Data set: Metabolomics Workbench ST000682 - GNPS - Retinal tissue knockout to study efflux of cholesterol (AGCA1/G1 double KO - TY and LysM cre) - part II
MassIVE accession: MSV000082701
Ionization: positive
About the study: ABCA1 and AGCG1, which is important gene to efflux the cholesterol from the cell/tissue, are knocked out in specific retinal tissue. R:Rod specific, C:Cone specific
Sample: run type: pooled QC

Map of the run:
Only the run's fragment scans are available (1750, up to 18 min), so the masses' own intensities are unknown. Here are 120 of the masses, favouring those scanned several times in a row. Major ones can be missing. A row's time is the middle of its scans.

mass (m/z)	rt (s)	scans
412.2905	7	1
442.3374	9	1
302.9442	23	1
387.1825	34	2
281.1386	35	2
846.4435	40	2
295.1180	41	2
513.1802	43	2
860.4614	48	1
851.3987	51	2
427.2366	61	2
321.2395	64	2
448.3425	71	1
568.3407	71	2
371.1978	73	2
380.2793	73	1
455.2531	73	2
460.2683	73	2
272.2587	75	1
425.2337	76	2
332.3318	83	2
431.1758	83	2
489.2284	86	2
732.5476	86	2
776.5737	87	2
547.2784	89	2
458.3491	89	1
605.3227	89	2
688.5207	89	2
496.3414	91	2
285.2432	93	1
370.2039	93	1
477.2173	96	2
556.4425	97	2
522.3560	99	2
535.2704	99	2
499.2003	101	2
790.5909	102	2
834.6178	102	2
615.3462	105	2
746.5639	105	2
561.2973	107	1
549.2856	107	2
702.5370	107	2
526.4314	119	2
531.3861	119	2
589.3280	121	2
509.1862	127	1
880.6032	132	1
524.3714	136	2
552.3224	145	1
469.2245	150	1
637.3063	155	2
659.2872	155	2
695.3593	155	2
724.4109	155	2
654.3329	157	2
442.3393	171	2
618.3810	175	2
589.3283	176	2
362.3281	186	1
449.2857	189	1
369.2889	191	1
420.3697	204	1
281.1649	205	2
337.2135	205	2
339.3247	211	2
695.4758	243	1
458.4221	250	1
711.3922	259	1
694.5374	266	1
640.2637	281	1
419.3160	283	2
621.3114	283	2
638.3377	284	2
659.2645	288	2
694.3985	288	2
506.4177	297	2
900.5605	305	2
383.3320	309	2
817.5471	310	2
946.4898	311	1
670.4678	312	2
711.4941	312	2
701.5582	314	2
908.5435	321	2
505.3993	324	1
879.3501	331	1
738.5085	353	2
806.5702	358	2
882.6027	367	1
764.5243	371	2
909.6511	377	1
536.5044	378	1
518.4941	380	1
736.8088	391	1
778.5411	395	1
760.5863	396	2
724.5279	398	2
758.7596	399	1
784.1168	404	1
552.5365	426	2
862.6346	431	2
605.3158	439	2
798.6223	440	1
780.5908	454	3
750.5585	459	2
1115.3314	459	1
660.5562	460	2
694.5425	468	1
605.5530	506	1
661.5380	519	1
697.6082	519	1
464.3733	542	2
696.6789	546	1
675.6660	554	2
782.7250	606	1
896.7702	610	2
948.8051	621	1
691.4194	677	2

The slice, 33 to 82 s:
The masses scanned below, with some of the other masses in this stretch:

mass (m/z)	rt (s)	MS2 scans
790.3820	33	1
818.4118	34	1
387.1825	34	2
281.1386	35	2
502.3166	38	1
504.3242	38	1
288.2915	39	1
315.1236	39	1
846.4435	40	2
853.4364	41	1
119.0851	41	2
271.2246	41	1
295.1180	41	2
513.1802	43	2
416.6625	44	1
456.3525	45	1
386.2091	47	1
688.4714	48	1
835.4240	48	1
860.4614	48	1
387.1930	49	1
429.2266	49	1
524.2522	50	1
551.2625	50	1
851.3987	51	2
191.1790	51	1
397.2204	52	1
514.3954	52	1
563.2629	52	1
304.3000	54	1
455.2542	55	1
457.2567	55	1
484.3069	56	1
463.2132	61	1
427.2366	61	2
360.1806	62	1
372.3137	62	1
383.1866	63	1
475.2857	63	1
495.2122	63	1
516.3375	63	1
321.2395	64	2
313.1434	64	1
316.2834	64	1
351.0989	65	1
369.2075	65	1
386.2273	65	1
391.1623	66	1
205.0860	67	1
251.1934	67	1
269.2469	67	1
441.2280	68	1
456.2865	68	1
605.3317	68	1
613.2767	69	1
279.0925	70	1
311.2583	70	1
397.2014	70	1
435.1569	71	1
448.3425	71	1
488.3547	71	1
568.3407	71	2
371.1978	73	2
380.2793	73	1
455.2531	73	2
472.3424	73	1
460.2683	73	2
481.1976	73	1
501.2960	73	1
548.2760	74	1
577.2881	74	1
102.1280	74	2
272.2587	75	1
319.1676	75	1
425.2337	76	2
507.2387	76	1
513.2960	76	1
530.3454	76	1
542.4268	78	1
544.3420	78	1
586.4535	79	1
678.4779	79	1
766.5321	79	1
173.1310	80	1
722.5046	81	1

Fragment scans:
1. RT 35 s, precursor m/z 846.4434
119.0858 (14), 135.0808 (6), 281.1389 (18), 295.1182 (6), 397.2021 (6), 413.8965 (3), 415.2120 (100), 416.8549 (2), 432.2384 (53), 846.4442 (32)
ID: Low-mass fragments fit 135.0808 C9H11O+, 119.0858 C9H11+. Formula: undetermined. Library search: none.

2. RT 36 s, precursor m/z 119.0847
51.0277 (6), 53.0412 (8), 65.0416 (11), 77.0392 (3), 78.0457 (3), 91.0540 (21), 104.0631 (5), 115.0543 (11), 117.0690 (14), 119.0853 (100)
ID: The ion is C9H11+.

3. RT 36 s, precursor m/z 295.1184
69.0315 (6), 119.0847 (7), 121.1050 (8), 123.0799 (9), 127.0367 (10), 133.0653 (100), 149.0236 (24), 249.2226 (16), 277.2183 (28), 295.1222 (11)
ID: The ion is C15H19O6+. A better scan would help confirm this. Estimated probability 0.95.
Assigned peaks: m/z 149.0236 C8H5O3+ | m/z 133.0653 C9H9O+ | m/z 123.0799 C8H11O+ | m/z 119.0847 C9H11+

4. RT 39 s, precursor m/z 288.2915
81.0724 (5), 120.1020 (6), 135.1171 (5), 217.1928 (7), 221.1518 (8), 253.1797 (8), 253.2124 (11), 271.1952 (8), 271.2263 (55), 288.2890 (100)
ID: Low-mass fragments fit 120.1020 C5H14NO2+. Formula: undetermined. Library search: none.

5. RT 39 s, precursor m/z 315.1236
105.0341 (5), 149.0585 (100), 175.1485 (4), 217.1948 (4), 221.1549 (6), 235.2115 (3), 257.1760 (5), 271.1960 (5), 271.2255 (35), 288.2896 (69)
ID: Likely formula C18H18O5 ([M+H]+, ion C18H19O5+). Much of the strong signal is not assigned to this ion.

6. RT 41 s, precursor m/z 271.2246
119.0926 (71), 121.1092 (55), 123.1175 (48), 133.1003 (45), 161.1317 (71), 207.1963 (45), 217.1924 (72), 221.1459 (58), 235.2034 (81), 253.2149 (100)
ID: Mass differences fit 2 H2O to 235.2034, 3 H2O to 217.1924. Formula: undetermined. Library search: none.

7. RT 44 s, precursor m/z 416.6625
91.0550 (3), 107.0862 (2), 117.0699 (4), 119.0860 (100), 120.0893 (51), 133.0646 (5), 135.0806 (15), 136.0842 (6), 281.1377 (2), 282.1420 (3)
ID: Low-mass fragments fit 135.0806 C9H11O+, 119.0860 C9H11+. Formula: undetermined. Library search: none.

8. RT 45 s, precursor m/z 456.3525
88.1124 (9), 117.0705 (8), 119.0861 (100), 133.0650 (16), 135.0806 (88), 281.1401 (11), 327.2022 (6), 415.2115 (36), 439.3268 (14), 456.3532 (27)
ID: Low-mass fragments fit 135.0806 C9H11O+, 119.0861 C9H11+, 117.0705 C9H9+, 88.1124 C5H14N+. Formula: undetermined. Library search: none.

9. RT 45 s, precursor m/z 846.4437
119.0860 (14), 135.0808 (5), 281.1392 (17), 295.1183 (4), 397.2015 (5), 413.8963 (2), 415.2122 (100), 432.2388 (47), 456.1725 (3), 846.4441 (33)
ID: Low-mass fragments fit 135.0808 C9H11O+, 119.0860 C9H11+. Formula: undetermined. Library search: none.

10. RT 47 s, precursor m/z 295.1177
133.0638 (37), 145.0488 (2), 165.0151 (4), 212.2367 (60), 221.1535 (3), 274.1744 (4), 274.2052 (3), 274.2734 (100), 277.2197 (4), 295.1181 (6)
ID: Best ion formula, uncertain: C15H19O6+. A better scan would help confirm this. Much of the strong signal is not assigned to this ion.

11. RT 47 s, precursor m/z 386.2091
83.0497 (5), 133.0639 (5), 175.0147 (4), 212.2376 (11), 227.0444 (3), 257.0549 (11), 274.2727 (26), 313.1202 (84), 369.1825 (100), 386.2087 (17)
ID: Best ion formula, uncertain: C19H33NO5P+. Estimated probability 0.57.
Assigned peaks: m/z 386.2087 C19H33NO5P+ precursor | m/z 369.1825 C19H30O5P+ loss of NH3 | m/z 313.1202 C15H22O5P+ loss of C4H11N | m/z 212.2376 C14H30N+ | m/z 175.0147 C6H8O4P+ | m/z 133.0639 C9H9O+ | m/z 83.0497 C5H7O+

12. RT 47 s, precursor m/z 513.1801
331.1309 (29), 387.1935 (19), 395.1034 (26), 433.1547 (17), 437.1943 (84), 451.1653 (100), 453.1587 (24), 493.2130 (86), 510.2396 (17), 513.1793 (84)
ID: Mass differences fit C2H4O2 to 453.1587. Formula: undetermined. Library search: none.

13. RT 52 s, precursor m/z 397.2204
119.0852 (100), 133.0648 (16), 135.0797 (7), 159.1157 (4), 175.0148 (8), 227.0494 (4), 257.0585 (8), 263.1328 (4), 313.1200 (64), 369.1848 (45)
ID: Best ion formula, uncertain: C19H34NaO7+. The call may need more than this one scan. Estimated probability 0.56.
Assigned peaks: m/z 135.0797 C9H11O+ | m/z 133.0648 C9H9O+ | m/z 119.0852 C9H11+

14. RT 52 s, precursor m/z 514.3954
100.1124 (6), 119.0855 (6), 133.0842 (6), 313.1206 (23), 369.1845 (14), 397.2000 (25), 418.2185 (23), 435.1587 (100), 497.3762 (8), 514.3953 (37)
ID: Low-mass fragments fit 119.0855 C9H11+, 100.1124 C6H14N+. Formula: undetermined. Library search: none.

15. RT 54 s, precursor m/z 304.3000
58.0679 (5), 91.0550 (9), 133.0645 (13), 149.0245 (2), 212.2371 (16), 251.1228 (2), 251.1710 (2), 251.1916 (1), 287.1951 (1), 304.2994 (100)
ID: The ion is C21H38N+. Estimated probability 0.99. Class: Benzene and substituted derivatives.
Assigned peaks: m/z 304.2994 C21H38N+ precursor | m/z 212.2371 C14H30N+ loss of C7H8 | m/z 91.0550 C7H7+

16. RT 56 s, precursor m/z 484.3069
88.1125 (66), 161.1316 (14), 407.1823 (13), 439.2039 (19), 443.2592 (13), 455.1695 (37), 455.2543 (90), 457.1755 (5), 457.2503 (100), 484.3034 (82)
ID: Low-mass fragments fit 161.1316 C12H17+, 88.1125 C5H14N+. Formula: undetermined. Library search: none.

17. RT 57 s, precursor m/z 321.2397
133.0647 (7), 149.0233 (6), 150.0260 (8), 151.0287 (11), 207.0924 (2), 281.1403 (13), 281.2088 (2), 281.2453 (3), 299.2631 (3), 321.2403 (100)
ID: Best ion formula, uncertain: C18H34NaO3+. This ion alone may not settle the call.

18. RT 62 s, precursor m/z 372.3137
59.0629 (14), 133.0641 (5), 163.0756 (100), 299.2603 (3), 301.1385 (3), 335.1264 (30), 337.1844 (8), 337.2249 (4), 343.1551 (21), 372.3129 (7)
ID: Formula candidates: C21H42NO4+ 0.20. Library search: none.

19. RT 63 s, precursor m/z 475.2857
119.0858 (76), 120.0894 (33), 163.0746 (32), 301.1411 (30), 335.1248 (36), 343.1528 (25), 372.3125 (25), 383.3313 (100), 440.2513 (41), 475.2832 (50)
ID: Low-mass fragments fit 119.0858 C9H11+. Formula: undetermined. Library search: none.

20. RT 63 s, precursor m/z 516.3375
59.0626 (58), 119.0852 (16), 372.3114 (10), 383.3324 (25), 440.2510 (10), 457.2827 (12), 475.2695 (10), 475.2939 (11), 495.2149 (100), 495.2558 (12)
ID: Low-mass fragments fit 119.0852 C9H11+. Formula: undetermined. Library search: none.

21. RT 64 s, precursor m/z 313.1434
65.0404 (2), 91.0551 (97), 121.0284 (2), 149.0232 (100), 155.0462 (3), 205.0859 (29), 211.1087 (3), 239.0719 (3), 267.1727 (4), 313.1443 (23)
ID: Benzyl butyl phthalate, CCCCOC(=O)c1ccccc1C(=O)OCc1ccccc1 or a close isomer (C19H20O4, [M+H]+). Estimated probability 0.96. Class: Benzene and substituted derivatives.
Assigned peaks: m/z 313.1443 C19H21O4+ precursor | m/z 205.0859 C12H13O3+ | m/z 149.0232 C8H5O3+ | m/z 91.0551 C7H7+
Chance of each structure for C19H20O4 [M+H]+: Benzyl butyl phthalate, CCCCOC(=O)c1ccccc1C(=O)OCc1ccccc1, p=0.42 | none of these, p=0.58

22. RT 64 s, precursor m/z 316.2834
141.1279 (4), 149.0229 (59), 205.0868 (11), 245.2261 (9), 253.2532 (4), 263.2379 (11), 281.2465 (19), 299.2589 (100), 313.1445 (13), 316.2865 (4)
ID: Likely formula C18H34O3 ([M+NH4]+, ion C18H38NO3+). Estimated probability 0.96.
Assigned peaks: m/z 316.2865 C18H38NO3+ precursor | m/z 299.2589 C18H35O3+ loss of NH3 | m/z 281.2465 C18H33O2+ loss of H2O + NH3 | m/z 263.2379 C18H31O+ loss of 2 H2O + NH3 | m/z 245.2261 C18H29+ | m/z 141.1279 C9H17O+
Chance of each structure for C18H34O3 [M+NH4]+: 10-Oxooctadecanoic acid, CCCCCCCCC(=O)CCCCCCCCC(=O)O, p=0.11 | FA 18:1+1O, CCCCCCCCC1OC1CCCCCCCC(=O)O, p=0.11 | 9-Oxooctadecanoic acid, CCCCCCCCCC(=O)CCCCCCCC(=O)O, p=0.10 | 12-Oxooctadecanoic acid, CCCCCCC(=O)CCCCCCCCCCC(=O)O, p=0.04 | 11-Oxooctadecanoic acid, CCCCCCCC(=O)CCCCCCCCCC(=O)O, p=0.04 | none of these, p=0.60

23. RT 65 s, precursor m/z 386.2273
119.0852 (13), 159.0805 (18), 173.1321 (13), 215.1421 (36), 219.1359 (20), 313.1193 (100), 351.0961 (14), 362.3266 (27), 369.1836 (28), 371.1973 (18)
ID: Low-mass fragments fit 173.1321 C13H17+, 119.0852 C9H11+. Formula: undetermined. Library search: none.

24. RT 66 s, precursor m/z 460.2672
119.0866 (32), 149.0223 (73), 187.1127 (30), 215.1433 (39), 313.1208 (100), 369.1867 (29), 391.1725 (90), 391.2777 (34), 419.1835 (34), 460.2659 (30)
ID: Formula: undetermined. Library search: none.

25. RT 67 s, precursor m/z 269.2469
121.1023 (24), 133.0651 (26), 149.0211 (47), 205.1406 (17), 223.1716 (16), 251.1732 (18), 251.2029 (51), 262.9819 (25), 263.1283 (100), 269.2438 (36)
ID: Best ion formula, uncertain: C17H33O2+. A better scan would help confirm this. Much of the strong signal is not assigned to this ion.

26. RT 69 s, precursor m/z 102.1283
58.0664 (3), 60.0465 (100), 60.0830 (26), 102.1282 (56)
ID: Best ion formula, uncertain: C6H16N+. Much of the strong signal is not assigned to this ion.

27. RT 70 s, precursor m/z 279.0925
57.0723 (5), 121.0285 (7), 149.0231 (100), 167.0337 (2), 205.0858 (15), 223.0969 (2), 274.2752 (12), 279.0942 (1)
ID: Best ion formula, uncertain: C18H16OP+. Much of the strong signal is not assigned to this ion.

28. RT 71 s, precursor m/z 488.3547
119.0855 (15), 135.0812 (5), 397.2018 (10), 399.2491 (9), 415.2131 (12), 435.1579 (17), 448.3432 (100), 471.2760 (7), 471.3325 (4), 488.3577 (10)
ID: Low-mass fragments fit 135.0812 C9H11O+, 119.0855 C9H11+. Formula: undetermined. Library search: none.

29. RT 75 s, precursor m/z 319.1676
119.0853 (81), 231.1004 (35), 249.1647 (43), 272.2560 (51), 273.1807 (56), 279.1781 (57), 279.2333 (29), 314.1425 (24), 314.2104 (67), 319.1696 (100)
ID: Low-mass fragments fit 119.0853 C9H11+. Formula: undetermined. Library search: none.

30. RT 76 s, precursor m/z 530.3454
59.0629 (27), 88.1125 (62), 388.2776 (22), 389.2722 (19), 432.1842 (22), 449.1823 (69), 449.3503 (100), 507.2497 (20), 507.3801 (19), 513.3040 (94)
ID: Low-mass fragments fit 88.1125 C5H14N+. Formula: undetermined. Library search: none.

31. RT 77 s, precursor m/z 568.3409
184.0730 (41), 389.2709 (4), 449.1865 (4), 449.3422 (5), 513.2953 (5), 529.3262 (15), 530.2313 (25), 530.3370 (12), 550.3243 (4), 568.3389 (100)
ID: [M+H]+ of LPC 22:6, C30H50NO7P (rule-based lipid annotation).
Assigned peaks: m/z 568.3389 C30H51NO7P+ precursor | m/z 529.3262 C28H50O7P+ loss of C2HN | m/z 513.2953 C27H46O7P+ loss of C3H5N | m/z 184.0730 C5H15NO4P+

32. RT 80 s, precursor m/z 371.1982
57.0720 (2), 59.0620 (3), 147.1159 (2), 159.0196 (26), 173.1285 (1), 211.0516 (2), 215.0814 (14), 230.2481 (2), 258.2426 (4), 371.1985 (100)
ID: Likely metal adduct ion. Estimated probability 0.51.

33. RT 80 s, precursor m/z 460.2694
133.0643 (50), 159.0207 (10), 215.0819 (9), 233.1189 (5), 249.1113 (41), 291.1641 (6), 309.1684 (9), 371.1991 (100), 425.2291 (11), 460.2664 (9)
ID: Best ion formula, uncertain: C26H38NO6+. Estimated probability 0.65.
Assigned peaks: m/z 460.2664 C26H38NO6+ precursor | m/z 425.2291 C26H33O5+ loss of H2O + NH3 | m/z 371.1991 C26H27O2+ | m/z 309.1684 C17H25O5+ | m/z 249.1113 C14H17O4+ | m/z 133.0643 C9H9O+

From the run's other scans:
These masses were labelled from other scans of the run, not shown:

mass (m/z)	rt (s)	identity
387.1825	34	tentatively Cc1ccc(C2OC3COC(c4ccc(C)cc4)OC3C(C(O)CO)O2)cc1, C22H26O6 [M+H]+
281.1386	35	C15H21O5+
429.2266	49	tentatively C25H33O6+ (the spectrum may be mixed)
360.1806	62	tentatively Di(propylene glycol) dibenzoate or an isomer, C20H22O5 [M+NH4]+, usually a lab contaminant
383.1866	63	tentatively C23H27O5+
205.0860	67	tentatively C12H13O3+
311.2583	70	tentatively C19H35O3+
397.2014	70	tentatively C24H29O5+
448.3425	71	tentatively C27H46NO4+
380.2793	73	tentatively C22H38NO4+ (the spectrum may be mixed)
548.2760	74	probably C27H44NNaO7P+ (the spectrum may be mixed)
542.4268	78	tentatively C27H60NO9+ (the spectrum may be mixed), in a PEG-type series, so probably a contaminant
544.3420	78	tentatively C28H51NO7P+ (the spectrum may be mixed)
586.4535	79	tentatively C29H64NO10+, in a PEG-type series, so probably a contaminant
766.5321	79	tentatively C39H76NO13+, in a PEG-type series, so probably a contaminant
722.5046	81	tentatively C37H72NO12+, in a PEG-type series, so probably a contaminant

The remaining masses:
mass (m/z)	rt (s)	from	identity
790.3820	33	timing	probably [2M+NH4]+ of the molecule that gives 387.1825 (C22H26O6)
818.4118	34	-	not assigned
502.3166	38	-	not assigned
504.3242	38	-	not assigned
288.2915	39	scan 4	not assigned
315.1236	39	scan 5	probably C18H18O5 [M+H]+ (the spectrum may be mixed)
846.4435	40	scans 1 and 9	not assigned
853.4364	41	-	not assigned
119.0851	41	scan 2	probably C9H11+
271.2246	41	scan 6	not assigned
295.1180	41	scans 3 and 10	probably C15H19O6+
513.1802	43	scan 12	not assigned
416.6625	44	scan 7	not assigned
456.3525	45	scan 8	not assigned
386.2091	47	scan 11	tentatively C19H33NO5P+
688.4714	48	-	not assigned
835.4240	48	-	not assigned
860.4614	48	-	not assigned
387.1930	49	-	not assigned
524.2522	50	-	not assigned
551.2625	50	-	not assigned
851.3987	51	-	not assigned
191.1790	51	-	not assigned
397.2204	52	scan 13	tentatively C19H34NaO7+
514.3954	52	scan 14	not assigned
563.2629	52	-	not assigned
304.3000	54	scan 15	C21H38N+
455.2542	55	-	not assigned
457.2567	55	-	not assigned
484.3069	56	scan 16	not assigned
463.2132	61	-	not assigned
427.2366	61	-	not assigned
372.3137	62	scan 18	not assigned
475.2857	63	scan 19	not assigned
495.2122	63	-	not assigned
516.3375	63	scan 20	not assigned
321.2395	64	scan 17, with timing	probably [M+Na]+ of the molecule that gives 316.2834 (C18H34O3)
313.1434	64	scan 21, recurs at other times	Benzyl butyl phthalate or an isomer, C19H20O4 [M+H]+, usually a lab contaminant (perhaps background, or a peak's tail)
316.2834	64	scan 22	probably C18H34O3 [M+NH4]+
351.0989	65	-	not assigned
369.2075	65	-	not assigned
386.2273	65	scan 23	not assigned
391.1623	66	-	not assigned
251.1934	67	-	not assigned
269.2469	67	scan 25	tentatively C17H33O2+ (the spectrum may be mixed)
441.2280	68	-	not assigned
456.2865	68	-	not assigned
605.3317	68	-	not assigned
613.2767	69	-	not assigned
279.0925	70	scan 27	tentatively C18H16OP+ (the spectrum may be mixed)
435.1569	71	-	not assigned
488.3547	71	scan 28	not assigned
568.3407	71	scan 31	LPC 22:6, C30H50NO7P [M+H]+
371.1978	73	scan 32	probably a metal adduct ion
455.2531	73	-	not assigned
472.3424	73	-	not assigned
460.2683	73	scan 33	tentatively C26H38NO6+
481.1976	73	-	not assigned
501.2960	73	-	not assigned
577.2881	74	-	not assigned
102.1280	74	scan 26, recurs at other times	tentatively C6H16N+ (the spectrum may be mixed) (perhaps background, or a peak's tail)
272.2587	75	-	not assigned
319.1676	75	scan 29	not assigned
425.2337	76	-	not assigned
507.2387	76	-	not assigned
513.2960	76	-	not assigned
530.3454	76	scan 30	not assigned
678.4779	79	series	likely an ethoxylated polymer, in a series 44.026 Da apart in neutral mass
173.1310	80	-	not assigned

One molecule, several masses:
- At 34 s, 2 masses probably come from one molecule, tentatively Cc1ccc(C2OC3COC(c4ccc(C)cc4)OC3C(C(O)CO)O2)cc1 (C22H26O6): 387.1825 [M+H]+ and 790.3820 [2M+NH4]+.
- At 64 s, 2 masses probably come from one molecule, C18H34O3: 316.2834 [M+NH4]+ and 321.2395 [M+Na]+.